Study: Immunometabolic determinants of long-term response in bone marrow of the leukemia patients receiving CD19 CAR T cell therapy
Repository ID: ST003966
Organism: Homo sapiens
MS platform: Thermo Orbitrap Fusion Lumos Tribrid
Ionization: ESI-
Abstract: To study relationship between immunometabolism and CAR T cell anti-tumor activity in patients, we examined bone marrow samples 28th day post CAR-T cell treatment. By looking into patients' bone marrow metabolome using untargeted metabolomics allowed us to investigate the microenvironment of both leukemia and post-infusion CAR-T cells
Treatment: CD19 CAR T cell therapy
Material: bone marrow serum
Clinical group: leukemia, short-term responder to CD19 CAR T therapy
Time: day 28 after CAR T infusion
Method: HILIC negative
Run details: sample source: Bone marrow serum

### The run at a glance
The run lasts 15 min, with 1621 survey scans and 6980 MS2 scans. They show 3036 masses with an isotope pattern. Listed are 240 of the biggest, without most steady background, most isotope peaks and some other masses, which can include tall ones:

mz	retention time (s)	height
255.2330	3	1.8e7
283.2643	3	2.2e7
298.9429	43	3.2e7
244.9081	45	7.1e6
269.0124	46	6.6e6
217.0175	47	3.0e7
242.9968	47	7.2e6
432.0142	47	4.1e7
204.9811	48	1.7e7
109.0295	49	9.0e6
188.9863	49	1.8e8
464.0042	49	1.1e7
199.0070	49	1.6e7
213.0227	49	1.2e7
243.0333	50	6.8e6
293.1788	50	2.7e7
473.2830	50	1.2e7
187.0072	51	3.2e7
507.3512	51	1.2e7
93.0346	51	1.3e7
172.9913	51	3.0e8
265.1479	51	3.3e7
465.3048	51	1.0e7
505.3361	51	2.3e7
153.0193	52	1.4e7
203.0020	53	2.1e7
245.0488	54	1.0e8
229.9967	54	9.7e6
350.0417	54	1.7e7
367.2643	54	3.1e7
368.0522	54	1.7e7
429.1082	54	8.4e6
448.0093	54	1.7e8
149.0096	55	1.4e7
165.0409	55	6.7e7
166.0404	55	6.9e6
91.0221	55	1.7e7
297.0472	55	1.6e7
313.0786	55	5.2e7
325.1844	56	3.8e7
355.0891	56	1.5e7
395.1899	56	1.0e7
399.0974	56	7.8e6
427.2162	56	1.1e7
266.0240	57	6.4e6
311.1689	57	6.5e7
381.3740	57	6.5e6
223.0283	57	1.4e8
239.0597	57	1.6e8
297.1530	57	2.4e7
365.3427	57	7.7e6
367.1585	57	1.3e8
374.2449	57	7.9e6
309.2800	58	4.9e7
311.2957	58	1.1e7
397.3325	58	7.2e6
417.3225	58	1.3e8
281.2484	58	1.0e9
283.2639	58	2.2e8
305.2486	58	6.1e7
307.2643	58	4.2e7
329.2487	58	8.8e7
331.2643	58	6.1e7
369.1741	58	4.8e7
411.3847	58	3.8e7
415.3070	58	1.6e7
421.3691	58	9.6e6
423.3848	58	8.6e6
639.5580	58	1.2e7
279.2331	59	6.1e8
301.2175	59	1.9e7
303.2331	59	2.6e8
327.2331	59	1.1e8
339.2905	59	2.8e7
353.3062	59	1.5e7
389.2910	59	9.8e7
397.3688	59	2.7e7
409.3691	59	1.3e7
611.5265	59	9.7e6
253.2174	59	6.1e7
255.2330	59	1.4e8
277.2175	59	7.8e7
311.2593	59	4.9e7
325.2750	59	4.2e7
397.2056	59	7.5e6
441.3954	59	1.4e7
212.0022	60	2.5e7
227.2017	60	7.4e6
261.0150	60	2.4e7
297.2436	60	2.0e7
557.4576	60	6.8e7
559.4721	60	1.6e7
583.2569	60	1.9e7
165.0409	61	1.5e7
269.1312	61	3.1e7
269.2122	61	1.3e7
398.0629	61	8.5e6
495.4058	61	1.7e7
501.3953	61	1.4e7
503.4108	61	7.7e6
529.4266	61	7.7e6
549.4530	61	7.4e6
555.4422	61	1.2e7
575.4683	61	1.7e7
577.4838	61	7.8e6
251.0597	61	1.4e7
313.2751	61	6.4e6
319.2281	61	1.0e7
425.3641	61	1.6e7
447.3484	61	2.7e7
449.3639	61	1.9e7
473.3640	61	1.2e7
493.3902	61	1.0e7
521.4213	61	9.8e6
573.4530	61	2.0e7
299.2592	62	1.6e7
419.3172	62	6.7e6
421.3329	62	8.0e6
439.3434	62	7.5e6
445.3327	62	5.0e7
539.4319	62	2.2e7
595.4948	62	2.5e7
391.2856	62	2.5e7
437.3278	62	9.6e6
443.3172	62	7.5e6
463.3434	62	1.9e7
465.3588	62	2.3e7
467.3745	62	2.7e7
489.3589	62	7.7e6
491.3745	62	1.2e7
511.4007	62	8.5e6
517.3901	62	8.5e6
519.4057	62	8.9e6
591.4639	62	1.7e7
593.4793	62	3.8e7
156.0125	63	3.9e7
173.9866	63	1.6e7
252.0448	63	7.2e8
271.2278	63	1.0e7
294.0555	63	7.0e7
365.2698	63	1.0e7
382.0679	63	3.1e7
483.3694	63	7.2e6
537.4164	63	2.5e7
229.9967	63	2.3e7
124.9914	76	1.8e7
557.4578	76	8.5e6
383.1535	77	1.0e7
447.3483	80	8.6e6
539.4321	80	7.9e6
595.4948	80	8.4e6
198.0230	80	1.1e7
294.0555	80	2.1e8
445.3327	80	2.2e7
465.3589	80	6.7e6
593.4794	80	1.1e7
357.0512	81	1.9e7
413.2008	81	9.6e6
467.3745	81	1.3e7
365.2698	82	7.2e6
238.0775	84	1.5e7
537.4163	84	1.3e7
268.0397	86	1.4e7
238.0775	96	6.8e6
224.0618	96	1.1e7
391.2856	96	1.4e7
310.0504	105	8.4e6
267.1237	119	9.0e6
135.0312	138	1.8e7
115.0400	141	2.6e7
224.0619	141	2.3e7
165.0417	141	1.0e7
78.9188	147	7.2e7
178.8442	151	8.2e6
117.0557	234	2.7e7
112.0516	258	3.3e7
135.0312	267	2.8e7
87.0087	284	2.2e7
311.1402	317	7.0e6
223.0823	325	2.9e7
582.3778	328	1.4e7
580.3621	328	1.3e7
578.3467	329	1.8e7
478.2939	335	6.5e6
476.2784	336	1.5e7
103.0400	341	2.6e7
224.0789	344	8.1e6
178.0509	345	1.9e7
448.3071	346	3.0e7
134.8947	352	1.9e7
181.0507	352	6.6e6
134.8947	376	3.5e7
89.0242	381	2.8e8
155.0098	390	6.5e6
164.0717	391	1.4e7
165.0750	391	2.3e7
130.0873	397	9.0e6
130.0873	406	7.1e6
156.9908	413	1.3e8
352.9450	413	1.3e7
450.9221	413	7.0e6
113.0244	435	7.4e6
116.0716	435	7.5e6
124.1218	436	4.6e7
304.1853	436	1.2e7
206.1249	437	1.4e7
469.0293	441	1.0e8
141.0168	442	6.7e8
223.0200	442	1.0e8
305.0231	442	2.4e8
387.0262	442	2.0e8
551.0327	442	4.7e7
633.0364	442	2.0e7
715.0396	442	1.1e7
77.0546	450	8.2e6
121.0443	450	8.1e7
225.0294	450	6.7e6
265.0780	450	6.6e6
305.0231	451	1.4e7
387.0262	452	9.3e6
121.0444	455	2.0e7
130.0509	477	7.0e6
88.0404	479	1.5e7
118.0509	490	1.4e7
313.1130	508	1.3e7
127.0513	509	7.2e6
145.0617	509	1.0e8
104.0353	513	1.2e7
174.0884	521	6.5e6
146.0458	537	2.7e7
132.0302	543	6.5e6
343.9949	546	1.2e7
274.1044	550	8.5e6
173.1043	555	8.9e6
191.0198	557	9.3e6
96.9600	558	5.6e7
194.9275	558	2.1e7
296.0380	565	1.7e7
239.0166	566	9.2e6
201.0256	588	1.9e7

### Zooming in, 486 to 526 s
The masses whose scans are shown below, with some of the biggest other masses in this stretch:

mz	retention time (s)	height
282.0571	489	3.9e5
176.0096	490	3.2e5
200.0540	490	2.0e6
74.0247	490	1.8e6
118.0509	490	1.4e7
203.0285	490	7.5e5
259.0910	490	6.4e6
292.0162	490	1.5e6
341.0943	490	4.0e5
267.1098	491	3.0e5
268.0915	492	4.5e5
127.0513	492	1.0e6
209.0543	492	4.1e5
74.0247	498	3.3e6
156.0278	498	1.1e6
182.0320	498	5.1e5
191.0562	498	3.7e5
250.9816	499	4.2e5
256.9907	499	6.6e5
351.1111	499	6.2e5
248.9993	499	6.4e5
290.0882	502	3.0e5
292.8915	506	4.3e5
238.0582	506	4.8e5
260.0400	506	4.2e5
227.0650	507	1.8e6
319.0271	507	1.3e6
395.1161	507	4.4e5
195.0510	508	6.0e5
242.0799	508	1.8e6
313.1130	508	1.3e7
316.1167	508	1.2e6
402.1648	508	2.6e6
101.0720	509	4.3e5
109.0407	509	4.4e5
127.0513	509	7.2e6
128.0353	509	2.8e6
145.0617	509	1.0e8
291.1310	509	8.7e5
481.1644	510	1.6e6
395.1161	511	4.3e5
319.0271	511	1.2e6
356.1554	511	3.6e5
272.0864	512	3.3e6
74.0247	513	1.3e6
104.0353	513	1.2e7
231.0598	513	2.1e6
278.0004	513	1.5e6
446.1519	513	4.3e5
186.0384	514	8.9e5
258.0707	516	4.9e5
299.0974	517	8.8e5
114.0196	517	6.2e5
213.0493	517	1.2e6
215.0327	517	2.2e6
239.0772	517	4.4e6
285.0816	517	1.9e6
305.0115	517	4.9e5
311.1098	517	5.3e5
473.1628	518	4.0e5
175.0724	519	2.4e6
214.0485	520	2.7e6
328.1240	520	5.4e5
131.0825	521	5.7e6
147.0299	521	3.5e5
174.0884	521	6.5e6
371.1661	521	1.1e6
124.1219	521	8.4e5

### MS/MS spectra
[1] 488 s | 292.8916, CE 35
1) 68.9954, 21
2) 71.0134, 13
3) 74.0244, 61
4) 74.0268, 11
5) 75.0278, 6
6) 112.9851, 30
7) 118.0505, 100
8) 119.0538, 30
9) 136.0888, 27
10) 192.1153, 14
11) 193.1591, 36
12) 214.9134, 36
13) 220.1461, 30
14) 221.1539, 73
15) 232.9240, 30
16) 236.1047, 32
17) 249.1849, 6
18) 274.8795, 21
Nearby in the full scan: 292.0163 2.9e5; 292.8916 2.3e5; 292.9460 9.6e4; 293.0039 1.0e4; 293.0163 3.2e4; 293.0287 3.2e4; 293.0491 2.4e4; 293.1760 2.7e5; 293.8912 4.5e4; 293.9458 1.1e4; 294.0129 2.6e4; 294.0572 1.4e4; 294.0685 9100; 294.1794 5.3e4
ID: By mass alone: 74.0244 C2H4NO2-, 71.0134 C3H3O2-. Often a marker: 74.0244 (glycinate); isomers are possible. The spectrum may be mixed.

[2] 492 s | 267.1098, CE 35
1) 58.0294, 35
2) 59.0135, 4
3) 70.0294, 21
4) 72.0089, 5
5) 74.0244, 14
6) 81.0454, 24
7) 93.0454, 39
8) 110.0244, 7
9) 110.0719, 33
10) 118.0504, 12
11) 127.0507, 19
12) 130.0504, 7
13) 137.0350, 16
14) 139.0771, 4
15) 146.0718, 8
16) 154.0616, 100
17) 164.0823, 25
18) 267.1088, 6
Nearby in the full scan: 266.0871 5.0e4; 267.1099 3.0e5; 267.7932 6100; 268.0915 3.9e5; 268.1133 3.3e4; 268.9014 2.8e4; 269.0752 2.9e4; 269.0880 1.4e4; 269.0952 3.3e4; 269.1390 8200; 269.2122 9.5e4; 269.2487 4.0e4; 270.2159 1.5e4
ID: Level 2: N-Acetyl-L-carnosine | C11H16N4O4 | [M-H]- | c1(CC(NC(=O)CCNC(C)=O)C(=O)O)cnc[nH]1.
Fragment ions: 58.0294: C2H4NO- | 70.0294: C3H4NO- | 72.0089: C2H2NO2- | 81.0454: C4H5N2- (*Cc1cnc[nH]1) | 93.0454: C5H5N2- | 110.0244: C5H4NO2- | 110.0719: C5H8N3- | 130.0504: C5H8NO3- | 137.0350: C6H5N2O2- (*C(Cc1cnc[nH]1)C(=O)O) | 146.0718: C8H8N3- | 154.0616: C6H8N3O2- (*NC(Cc1cnc[nH]1)C(=O)O) | 164.0823: C8H10N3O- | 267.1088: C11H15N4O4- precursor

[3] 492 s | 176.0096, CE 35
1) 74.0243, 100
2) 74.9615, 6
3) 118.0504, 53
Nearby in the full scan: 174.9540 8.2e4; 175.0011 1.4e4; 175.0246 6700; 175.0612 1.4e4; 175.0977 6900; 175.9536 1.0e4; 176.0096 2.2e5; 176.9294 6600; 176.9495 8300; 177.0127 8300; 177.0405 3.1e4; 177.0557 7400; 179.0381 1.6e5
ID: By mass alone: 74.0243 C2H4NO2-. Often a marker: 74.0243 (glycinate); isomers are possible.

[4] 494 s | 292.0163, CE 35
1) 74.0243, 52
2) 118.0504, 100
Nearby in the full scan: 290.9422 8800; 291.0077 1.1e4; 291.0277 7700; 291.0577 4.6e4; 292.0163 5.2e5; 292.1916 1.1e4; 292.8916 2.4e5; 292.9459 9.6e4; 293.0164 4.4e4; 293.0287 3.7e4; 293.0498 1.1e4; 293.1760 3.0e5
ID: By mass alone: 74.0243 C2H4NO2-. Often a marker: 74.0243 (glycinate); isomers are possible. Formula candidates: C8H11N3O5PS- 0.35; C9H11ClN3O4S- 0.26; C6H14NO8S2- 0.09.

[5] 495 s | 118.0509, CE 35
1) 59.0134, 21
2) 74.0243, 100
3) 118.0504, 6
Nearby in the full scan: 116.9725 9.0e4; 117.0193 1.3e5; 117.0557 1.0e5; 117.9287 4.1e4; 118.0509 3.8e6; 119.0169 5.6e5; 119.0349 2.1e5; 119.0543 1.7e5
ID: Likely formula C4H9NO3 ([M-H]-, ion C4H8NO3-). Confidence 0.99. Likely class: Carboxylic acids and derivatives.
Chance of each structure for C4H9NO3 [M-H]-: N-hydroxy-N-(1-hydroxyethyl)acetamide, CC(=O)N(O)C(C)O, p=45% | N,3-dihydroxybutanamide, CC(O)CC(=O)NO, p=5% | threonine, CC(O)C(N)C(=O)O, p=5% | N-hydroxy-N-(2-hydroxyethyl)acetamide, CC(=O)N(O)CCO, p=4% | not listed, p=41%
Fragment ions: 59.0134: C2H3O2- (loss of C2H5NO) | 74.0243: C2H4NO2- (loss of C2H4O) | 118.0504: C4H8NO3- precursor

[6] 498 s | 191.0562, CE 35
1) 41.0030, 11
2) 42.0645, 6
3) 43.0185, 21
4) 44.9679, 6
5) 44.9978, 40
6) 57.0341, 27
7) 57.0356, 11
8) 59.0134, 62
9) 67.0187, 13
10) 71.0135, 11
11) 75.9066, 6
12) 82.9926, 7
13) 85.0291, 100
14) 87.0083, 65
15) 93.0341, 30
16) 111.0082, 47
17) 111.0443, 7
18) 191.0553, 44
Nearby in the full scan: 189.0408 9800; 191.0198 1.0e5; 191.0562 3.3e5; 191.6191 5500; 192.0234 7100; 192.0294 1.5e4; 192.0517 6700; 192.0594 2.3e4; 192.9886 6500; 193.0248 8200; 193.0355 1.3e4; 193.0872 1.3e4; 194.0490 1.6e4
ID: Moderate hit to Quinic acid, O=C(O)C1(O)CC(O)C(O)C(O)C1; C7H12O6 as [M-H]-. The formula is firmer than the structure.
Fragment ions: 41.0030: C2HO- | 43.0185: C2H3O- | 44.9978: CHO2- | 57.0341: C3H5O- | 59.0134: C2H3O2- | 67.0187: C4H3O- | 71.0135: C3H3O2- | 85.0291: C4H5O2- | 87.0083: C3H3O3- | 93.0341: C6H5O- | 111.0443: C6H7O2- (loss of CH4O4) | 191.0553: C7H11O6- precursor

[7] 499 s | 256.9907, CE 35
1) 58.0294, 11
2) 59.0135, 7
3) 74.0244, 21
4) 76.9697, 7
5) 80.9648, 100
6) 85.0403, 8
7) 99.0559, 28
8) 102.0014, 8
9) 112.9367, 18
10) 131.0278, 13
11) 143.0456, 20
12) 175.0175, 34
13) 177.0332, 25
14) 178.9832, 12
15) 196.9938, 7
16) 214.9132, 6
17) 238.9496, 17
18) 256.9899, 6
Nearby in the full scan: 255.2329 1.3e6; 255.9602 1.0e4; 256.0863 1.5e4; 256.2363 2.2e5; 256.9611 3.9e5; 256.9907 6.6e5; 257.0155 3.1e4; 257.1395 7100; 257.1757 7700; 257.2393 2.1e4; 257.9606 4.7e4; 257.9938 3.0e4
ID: Likely formula C5H10N2O6S2 ([M-H]-, ion C5H9N2O6S2-). Confidence 1.00. Likely class: Carboxylic acids and derivatives.
Chance of each structure for C5H10N2O6S2 [M-H]-: 2-[[(2R)-2-amino-3-sulfosulfanylpropanoyl]amino]acetic acid, NC(CSS(=O)(=O)O)C(=O)NCC(=O)O (in silico), p=16% | not listed, p=84%
Fragment ions: 58.0294: C2H4NO- | 59.0135: C2H3O2- | 74.0244: C2H4NO2- | 76.9697: CHO2S- | 80.9648: HO3S- | 85.0403: C3H5N2O- | 99.0559: C4H7N2O- | 102.0014: C3H4NOS- | 112.9367: HO3S2- | 131.0278: C4H7N2OS- | 143.0456: C5H7N2O3- | 175.0175: C5H7N2O3S- (loss of H2O3S) | 177.0332: C5H9N2O3S- (loss of SO3) | 256.9899: C5H9N2O6S2- precursor

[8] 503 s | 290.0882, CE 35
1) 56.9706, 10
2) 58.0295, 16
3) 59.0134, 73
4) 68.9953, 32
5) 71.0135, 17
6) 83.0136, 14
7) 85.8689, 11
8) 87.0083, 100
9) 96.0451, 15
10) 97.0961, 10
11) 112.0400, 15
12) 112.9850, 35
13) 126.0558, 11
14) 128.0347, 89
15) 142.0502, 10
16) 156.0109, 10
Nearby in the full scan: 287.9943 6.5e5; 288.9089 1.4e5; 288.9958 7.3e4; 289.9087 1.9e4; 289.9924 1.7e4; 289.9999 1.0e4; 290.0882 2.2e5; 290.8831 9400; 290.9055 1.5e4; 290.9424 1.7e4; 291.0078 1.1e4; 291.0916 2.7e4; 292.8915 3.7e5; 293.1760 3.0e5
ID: Likely formula C11H17NO8 ([M-H]-, ion C11H16NO8-). Confidence 0.98.
Chance of each structure for C11H17NO8 [M-H]-: 5-N-Acetyl-2-deoxy-2,3-didehydro-neuraminic acid, CC(=O)NC1C(O)C=C(C(=O)O)OC1C(O)C(O)CO, p=21% | C=C(OC1C(O)C(CO)OC(O)C1NC(C)=O)C(=O)O, p=4% | CC(=O)NC1C2CC(O)(OC1C(O)C(O)CO)C(=O)O2, p=4% | not listed, p=71%
Fragment ions: 58.0295: C2H4NO- | 59.0134: C2H3O2- | 71.0135: C3H3O2- | 83.0136: C4H3O2- | 87.0083: C3H3O3- | 96.0451: C5H6NO- | 112.0400: C5H6NO2- | 126.0558: C6H8NO2- | 128.0347: C5H6NO3- | 142.0502: C6H8NO3-

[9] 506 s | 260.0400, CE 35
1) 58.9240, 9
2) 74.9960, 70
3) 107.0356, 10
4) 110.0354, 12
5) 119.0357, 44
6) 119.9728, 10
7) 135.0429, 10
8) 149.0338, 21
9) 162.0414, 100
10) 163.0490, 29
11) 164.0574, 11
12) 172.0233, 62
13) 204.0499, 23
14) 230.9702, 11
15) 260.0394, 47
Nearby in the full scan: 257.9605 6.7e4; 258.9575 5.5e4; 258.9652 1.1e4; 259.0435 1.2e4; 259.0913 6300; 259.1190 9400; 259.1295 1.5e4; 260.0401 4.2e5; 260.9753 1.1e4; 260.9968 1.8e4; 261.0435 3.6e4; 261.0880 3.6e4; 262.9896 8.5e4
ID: Likely formula C8H9N5O4 ([M+Na-2H]-, ion C8H7N5NaO4-). Confidence 0.92. Likely class: Imidazopyrimidines. Another ion of the same compound would help confirm this.
Fragment ions: 74.9960: C2N2Na- | 107.0356: C4H3N4- | 110.0354: C4H4N3O- | 119.0357: C5H3N4- | 149.0338: C5H3N5O-• | 162.0414: C6H4N5O- (loss of C2H3NaO3) | 163.0490: C6H5N5O-• | 164.0574: C6H6N5O- (loss of C2HNaO3) | 172.0233: C5H3N5NaO- (loss of C3H4O3) | 204.0499: C6H7N5NaO2- (loss of C2O2) | 260.0394: C8H7N5NaO4- precursor

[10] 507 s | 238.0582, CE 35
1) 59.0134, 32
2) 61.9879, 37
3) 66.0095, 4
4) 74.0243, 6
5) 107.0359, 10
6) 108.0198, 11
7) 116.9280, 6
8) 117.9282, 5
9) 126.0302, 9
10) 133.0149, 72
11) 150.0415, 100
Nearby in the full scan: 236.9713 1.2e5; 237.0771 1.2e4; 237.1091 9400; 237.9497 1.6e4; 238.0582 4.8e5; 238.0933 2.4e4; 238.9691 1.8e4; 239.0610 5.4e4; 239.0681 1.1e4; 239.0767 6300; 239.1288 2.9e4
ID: Appears at about the same time as scan 9, and the two masses fit one molecule, C8H9N5O4, as [M+Na-2H]- there and [M-H]- here. The ion is then C8H8N5O4-.
Fragment ions: 59.0134: C2H3O2- | 74.0243: C2H4NO2- | 107.0359: C4H3N4- | 108.0198: C4H2N3O- | 126.0302: C4H4N3O2- | 150.0415: C5H4N5O- (loss of C3H4O3)

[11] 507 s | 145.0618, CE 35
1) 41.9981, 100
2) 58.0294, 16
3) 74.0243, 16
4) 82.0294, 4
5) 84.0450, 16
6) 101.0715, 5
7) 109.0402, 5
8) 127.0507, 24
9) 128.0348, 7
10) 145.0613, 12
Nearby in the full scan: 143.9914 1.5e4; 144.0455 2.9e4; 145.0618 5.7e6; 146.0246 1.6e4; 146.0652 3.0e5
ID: Level 2: Glutamine | C5H10N2O3 | [M-H]- | N=C(O)CCC(N)C(=O)O. Class: Carboxylic acids and derivatives.
Fragment ions: 41.9981: CNO- | 58.0294: C2H4NO- (loss of C3H5NO2) | 74.0243: C2H4NO2- glycinate | 82.0294: C4H4NO- (loss of CH5NO2) | 84.0450: C4H6NO- (loss of CH3NO2) | 101.0715: C4H9N2O- (loss of CO2) | 109.0402: C5H5N2O- (loss of 2 H2O) | 127.0507: C5H7N2O2- (loss of H2O) | 128.0348: C5H6NO3- (loss of NH3) | 145.0613: C5H9N2O3- precursor

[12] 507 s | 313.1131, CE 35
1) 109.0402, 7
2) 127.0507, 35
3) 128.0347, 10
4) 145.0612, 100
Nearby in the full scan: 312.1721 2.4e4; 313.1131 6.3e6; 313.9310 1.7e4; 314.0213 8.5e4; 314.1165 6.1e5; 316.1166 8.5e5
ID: Elutes with scan 11, and together they fit one molecule, C5H10N2O3, as [M-H]- there and [2M+Na-2H]- here. That would make the ion C10H18N4NaO6-.
Fragment ions: 109.0402: C5H5N2O- | 127.0507: C5H7N2O2- | 128.0347: C5H6NO3- | 145.0612: C5H9N2O3-

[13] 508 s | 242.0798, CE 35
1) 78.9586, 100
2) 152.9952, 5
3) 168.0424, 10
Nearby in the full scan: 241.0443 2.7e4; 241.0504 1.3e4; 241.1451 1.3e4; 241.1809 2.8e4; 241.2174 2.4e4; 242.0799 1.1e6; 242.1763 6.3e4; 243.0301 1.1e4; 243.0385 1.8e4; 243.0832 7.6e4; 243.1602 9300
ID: The ion is C7H17NO6P-. Confidence 1.00. Likely class: Organic phosphoric acids and derivatives.
Fragment ions: 78.9586: O3P- | 152.9952: C3H6O5P- (loss of C4H11NO) | 168.0424: C4H11NO4P- (loss of C3H6O2)

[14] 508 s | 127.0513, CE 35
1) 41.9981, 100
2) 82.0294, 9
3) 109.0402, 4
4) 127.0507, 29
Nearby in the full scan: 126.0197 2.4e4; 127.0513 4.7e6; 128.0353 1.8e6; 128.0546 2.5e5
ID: Elutes with scan 11, and the two masses fit one molecule, C5H10N2O3, as [M-H]- there and [M-H-H2O]- here. That would make the ion C5H7N2O2-.
Fragment ions: 41.9981: CNO- (loss of C4H7NO) | 82.0294: C4H4NO- (loss of CH3NO) | 109.0402: C5H5N2O- (loss of H2O) | 127.0507: C5H7N2O2- precursor

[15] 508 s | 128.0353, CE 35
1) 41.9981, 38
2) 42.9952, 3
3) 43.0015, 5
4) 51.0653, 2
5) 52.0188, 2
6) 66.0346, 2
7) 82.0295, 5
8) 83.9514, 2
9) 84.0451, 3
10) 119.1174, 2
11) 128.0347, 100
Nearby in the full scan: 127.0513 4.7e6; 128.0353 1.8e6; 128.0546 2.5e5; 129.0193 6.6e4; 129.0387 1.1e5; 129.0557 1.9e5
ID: The ion is C5H6NO3-. Confidence 1.00. Likely class: Carboxylic acids and derivatives.
Fragment ions: 41.9981: CNO- (loss of C4H6O2) | 52.0188: C3H2N- (loss of C2H4O3) | 66.0346: C4H4N- (loss of CH2O3) | 82.0295: C4H4NO- (loss of CH2O2) | 84.0451: C4H6NO- (loss of CO2) | 128.0347: C5H6NO3- precursor

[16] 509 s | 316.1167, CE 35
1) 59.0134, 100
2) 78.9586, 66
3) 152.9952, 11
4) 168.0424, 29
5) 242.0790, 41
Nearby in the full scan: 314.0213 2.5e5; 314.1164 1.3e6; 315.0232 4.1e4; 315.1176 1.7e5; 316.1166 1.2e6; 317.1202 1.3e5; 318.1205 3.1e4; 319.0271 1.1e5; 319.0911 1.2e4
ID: The ion is C10H23NO8P-. Confidence 1.00. Likely class: Glycerophospholipids.
Fragment ions: 59.0134: C2H3O2- | 78.9586: O3P- | 152.9952: C3H6O5P- | 168.0424: C4H11NO4P- | 242.0790: C7H17NO6P- (loss of C3H6O2)

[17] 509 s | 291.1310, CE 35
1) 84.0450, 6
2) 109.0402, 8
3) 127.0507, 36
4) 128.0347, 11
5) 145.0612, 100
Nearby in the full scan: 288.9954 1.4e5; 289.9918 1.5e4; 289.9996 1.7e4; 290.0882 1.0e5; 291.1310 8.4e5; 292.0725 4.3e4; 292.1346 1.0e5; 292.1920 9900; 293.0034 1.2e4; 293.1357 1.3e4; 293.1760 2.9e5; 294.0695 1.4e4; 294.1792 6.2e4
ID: Appears at about the same time as scan 11, and the two masses fit one molecule, C5H10N2O3, as [M-H]- there and [2M-H]- here. The ion is then C10H19N4O6-.
Fragment ions: 84.0450: C4H6NO- | 109.0402: C5H5N2O- | 127.0507: C5H7N2O2- | 128.0347: C5H6NO3- | 145.0612: C5H9N2O3-

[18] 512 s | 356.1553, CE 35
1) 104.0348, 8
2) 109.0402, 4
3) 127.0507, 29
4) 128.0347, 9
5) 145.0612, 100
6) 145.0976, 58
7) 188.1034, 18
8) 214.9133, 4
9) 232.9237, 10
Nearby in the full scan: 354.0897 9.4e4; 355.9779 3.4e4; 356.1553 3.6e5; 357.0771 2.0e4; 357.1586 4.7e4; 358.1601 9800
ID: By mass alone: 145.0976 C6H13N2O2-, 145.0612 C5H9N2O3-, 128.0347 C5H6NO3-, 127.0507 C5H7N2O2-, 104.0348 C3H6NO3-.

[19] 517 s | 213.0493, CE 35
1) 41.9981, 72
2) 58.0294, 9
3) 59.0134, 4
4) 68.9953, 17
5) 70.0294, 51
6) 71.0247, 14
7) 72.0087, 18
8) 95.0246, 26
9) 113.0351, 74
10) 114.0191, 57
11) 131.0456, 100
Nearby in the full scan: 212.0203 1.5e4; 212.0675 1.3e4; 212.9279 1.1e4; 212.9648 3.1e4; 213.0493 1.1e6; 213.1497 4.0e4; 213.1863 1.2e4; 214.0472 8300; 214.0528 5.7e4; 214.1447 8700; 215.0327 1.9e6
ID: Likely formula C5H10N2O3 ([M-H+HCOONa]-, ion C6H10N2NaO5-). Another ion of the same compound would help confirm this. Confidence 0.91.
Fragment ions: 41.9981: CNO- | 58.0294: C2H4NO- | 59.0134: C2H3O2- | 68.9953: CH2NaO2- | 70.0294: C3H4NO- | 71.0247: C2H3N2O- | 72.0087: C2H2NO2- | 95.0246: C4H3N2O- | 113.0351: C4H5N2O2- | 114.0191: C4H4NO3- (loss of C2H6NNaO2) | 131.0456: C4H7N2O3- (loss of C2H3NaO2)

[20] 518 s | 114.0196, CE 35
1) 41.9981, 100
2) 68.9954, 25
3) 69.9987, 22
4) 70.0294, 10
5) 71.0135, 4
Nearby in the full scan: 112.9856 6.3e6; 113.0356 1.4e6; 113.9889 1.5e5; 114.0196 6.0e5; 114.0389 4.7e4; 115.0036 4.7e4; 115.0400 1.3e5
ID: Comes out with scan 19, which has this ion among its fragments, so it may be a piece broken off in the ion source. Without that clue: Likely formula C4H5NO3 ([M-H]-, ion C4H4NO3-). Confidence 0.99.
Chance of each structure for C4H5NO3 [M-H]-: 4-oxoazetidine-2-carboxylic acid, O=C1CC(C(=O)O)N1, p=15% | not listed, p=85%
Fragment ions: 41.9981: CNO- (loss of C3H4O2) | 70.0294: C3H4NO- (loss of CO2) | 71.0135: C3H3O2- (loss of HNCO)

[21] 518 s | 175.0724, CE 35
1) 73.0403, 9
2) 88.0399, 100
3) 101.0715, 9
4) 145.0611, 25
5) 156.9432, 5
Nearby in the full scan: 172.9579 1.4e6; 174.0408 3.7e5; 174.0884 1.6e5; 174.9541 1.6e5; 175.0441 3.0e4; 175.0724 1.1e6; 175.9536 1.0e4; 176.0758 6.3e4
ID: Likely formula C6H12N2O4 ([M-H]-, ion C6H11N2O4-). Confidence 0.99. Likely class: Carboxylic acids and derivatives.
Chance of each structure for C6H12N2O4 [M-H]-: H-ser-ala-oh, CC(NC(=O)C(N)CO)C(=O)O, p=47% | not listed, p=53%
Fragment ions: 73.0403: C2H5N2O- | 88.0399: C3H6NO2- (loss of C3H5NO2) | 101.0715: C4H9N2O- (loss of C2H2O3) | 145.0611: C5H9N2O3- (loss of CH2O)

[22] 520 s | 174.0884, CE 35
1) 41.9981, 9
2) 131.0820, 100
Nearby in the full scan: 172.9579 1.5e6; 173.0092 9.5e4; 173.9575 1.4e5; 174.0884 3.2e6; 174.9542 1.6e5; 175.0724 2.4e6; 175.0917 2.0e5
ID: The ion is C6H12N3O3-. Confidence 1.00. Likely class: Carboxylic acids and derivatives.
Fragment ions: 41.9981: CNO- | 131.0820: C5H11N2O2- (loss of HNCO)

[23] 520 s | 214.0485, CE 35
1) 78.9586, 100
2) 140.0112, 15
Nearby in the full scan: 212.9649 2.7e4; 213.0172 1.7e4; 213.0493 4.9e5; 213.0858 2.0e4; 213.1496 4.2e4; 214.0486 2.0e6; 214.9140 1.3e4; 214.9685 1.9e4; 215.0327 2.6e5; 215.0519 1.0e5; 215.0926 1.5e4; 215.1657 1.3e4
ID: The ion is C5H13NO6P-. Confidence 1.00. Likely class: Glycerophospholipids.
Fragment ions: 78.9586: O3P- | 140.0112: C2H7NO4P- (loss of C3H6O2)

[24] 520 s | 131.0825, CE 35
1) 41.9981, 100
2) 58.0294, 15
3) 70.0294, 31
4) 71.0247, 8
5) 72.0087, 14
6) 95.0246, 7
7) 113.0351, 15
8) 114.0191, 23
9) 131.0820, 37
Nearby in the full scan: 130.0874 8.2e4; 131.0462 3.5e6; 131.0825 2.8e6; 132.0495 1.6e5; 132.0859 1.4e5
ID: Elutes with scan 22, whose fragments include this mass, so it may be a piece formed before the scan. Going by this scan only: Likely formula C5H12N2O2 ([M-H]-, ion C5H11N2O2-). Confidence 0.99.
Chance of each structure for C5H12N2O2 [M-H]-: Ornithine, NCCCC(N)C(=O)O, p=25% | not listed, p=75%
Fragment ions: 41.9981: CNO- (loss of C4H11NO) | 58.0294: C2H4NO- (loss of C3H7NO) | 70.0294: C3H4NO- (loss of C2H7NO) | 71.0247: C2H3N2O- (loss of C3H8O) | 72.0087: C2H2NO2- (loss of C3H9N) | 131.0820: C5H11N2O2- precursor

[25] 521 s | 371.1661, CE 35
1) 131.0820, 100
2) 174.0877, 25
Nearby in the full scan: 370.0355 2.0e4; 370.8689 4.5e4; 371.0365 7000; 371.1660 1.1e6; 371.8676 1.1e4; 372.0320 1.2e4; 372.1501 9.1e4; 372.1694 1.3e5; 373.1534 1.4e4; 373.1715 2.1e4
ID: The ion is C12H24N6NaO6-. Another ion of the same compound would help confirm this. Confidence 0.98.
Fragment ions: 131.0820: C5H11N2O2- | 174.0877: C6H12N3O3-

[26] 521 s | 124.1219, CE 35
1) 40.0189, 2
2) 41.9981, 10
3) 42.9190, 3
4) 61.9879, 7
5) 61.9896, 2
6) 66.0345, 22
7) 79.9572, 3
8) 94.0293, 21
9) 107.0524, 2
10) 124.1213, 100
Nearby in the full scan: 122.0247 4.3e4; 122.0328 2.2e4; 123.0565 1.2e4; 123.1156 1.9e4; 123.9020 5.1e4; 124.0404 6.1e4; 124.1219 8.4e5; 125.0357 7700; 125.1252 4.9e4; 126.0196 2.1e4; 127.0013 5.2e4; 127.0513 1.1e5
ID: No confident match or formula.

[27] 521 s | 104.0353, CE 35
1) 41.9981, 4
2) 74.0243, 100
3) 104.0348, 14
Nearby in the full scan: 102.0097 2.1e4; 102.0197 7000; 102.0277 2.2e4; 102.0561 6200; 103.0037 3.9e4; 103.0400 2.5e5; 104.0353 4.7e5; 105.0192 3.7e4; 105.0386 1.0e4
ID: [M-H]- of C3H7NO3; best candidate, uncertain: SERINE, NC(CO)C(=O)O. Confidence 0.66. Likely class: Carboxylic acids and derivatives.
Chance of each structure for C3H7NO3 [M-H]-: SERINE, NC(CO)C(=O)O, p=66% | not listed, p=34%
Fragment ions: 41.9981: CNO- (loss of C2H6O2) | 74.0243: C2H4NO2- (loss of CH2O) | 104.0348: C3H6NO3- precursor

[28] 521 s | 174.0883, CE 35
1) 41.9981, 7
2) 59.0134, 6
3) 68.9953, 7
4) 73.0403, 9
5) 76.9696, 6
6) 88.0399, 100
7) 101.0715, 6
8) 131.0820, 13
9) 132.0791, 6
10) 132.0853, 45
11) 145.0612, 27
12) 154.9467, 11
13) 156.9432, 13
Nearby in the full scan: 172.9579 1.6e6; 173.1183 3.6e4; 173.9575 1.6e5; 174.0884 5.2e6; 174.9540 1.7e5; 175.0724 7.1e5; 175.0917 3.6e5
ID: Likely formula C6H13N3O3 ([M-H]-, ion C6H12N3O3-). Confidence 0.88. Likely class: Carboxylic acids and derivatives.
Chance of each structure for C6H13N3O3 [M-H]-: 2-[[(2R)-2,3-diaminopropanoyl]amino]propanoic acid, CC(NC(=O)C(N)CN)C(=O)O, p=23% | Citrulline, NC(=O)NCCCC(N)C(=O)O, p=9% | not listed, p=68%
Fragment ions: 41.9981: CNO- | 59.0134: C2H3O2- | 73.0403: C2H5N2O- | 88.0399: C3H6NO2- (loss of C3H6N2O) | 101.0715: C4H9N2O- (loss of C2H3NO2) | 131.0820: C5H11N2O2- (loss of HNCO) | 145.0612: C5H9N2O3- (loss of CH3N)

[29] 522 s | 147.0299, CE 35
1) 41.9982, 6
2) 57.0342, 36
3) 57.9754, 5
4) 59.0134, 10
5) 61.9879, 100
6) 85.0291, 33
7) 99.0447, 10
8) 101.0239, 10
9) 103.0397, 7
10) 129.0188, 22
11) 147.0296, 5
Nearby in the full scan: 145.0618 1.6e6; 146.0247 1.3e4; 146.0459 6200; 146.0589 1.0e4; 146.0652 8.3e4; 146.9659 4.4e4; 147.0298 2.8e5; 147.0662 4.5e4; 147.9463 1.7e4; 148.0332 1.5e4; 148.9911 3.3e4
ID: The ion is C5H7O5-.

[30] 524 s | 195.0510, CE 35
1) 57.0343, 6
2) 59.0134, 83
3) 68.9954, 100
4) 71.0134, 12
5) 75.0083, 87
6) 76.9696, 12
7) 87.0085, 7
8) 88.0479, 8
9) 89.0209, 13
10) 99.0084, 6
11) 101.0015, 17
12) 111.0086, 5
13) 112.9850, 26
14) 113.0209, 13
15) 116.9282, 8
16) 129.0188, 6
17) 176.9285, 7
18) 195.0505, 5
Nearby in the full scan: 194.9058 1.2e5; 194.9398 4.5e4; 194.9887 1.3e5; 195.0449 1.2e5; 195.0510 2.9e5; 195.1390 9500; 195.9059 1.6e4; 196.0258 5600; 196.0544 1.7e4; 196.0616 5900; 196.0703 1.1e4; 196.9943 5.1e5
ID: The ion is C6H11O7-. Confidence 1.00. The spectrum may be mixed.
Fragment ions: 57.0343: C3H5O- | 59.0134: C2H3O2- | 71.0134: C3H3O2- | 75.0083: C2H3O3- | 87.0085: C3H3O3- | 99.0084: C4H3O3- | 111.0086: C5H3O3- | 129.0188: C5H5O4- | 195.0505: C6H11O7- precursor

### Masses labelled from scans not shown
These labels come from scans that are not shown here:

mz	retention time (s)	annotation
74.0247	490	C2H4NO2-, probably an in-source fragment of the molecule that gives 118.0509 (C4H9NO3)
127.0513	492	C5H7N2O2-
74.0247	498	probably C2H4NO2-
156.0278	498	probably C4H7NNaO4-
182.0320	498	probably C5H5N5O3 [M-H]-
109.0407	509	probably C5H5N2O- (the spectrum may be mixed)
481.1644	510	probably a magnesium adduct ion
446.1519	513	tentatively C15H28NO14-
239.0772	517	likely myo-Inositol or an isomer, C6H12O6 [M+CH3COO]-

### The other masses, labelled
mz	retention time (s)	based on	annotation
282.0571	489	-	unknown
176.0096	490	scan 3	unknown
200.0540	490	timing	probably [M-H+CH3COONa]- of the molecule that gives 118.0509 (C4H9NO3)
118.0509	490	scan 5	probably C4H9NO3 [M-H]-
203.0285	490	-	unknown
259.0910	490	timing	probably [2M+Na-2H]- of the molecule that gives 118.0509 (C4H9NO3)
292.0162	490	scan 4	unknown
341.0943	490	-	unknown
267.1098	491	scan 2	putatively N-Acetyl-L-carnosine, C11H16N4O4 [M-H]-
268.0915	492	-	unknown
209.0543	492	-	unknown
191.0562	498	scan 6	tentatively Quinic acid or an isomer, C7H12O6 [M-H]-
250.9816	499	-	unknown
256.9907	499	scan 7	probably C5H10N2O6S2 [M-H]-
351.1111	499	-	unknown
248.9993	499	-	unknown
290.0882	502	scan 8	probably C11H17NO8 [M-H]-
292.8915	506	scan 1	unknown
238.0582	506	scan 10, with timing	probably [M-H]- of the molecule that gives 260.0400 (C8H9N5O4)
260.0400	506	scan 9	probably C8H9N5O4 [M+Na-2H]-
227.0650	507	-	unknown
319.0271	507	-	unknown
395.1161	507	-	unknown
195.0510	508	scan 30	C6H11O7- (the spectrum may be mixed)
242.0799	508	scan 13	C7H17NO6P-
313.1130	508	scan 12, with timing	probably [2M+Na-2H]- of the molecule that gives 145.0617 (putatively Glutamine)
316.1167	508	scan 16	C10H23NO8P-
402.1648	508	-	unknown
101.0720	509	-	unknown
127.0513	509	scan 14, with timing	probably [M-H-H2O]- of the molecule that gives 145.0617 (putatively Glutamine)
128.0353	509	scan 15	C5H6NO3-
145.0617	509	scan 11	putatively Glutamine, C5H10N2O3 [M-H]-
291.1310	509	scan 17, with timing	probably [2M-H]- of the molecule that gives 145.0617 (putatively Glutamine)
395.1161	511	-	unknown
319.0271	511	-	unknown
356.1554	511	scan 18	unknown
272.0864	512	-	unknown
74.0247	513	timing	probably an in-source fragment of the molecule that gives 104.0353 (tentatively SERINE)
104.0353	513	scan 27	tentatively SERINE, C3H7NO3 [M-H]-
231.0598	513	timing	probably [2M+Na-2H]- of the molecule that gives 104.0353 (tentatively SERINE)
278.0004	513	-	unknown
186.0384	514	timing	probably [M-H+CH3COONa]- of the molecule that gives 104.0353 (tentatively SERINE)
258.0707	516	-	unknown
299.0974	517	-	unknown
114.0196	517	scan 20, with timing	C4H4NO3-, probably an in-source fragment of the molecule that gives 213.0493 (C5H10N2O3)
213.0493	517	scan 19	probably C5H10N2O3 [M-H+HCOONa]-
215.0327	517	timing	probably [M+Cl]- of the molecule that gives 239.0772 (likely myo-Inositol or an isomer)
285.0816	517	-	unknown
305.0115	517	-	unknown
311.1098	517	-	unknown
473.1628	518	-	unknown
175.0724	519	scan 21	probably C6H12N2O4 [M-H]-
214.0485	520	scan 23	C5H13NO6P-
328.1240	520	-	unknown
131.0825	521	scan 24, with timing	C5H11N2O2-, probably an in-source fragment of the molecule that gives 174.0884 (C6H13N3O3)
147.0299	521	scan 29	probably C5H7O5-
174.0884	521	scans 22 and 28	probably C6H13N3O3 [M-H]-
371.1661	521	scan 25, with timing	probably [2M+Na-2H]- of the molecule that gives 174.0884 (C6H13N3O3)
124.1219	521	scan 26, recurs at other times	unknown (perhaps background, or a peak's tail)

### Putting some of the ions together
- At 490 s, 4 masses probably come from one molecule, C4H9NO3: 118.0509 [M-H]-, 200.0540 [M-H+CH3COONa]-, 259.0910 [2M+Na-2H]- and 74.0247 fragment.
- At 506 s, 2 masses probably come from one molecule, C8H9N5O4: 260.0400 [M+Na-2H]- and 238.0582 [M-H]-.
- At 509 s, 4 masses probably come from one molecule, putatively Glutamine (C5H10N2O3): 145.0617 [M-H]-, 127.0513 [M-H-H2O]-, 291.1310 [2M-H]- and 313.1130 [2M+Na-2H]-.
- At 513 s, 4 masses probably come from one molecule, tentatively SERINE (C3H7NO3): 104.0353 [M-H]-, 186.0384 [M-H+CH3COONa]-, 231.0598 [2M+Na-2H]- and 74.0247 fragment.
- At 517 s, 2 masses probably come from one molecule, likely myo-Inositol or an isomer (C6H12O6): 239.0772 [M+CH3COO]- and 215.0327 [M+Cl]-.
- At 517 s, 2 masses probably come from one molecule, C5H10N2O3: 213.0493 [M-H+HCOONa]- and 114.0196 fragment.
- At 521 s, 3 masses probably come from one molecule, C6H13N3O3: 174.0884 [M-H]-, 371.1661 [2M+Na-2H]- and 131.0825 fragment.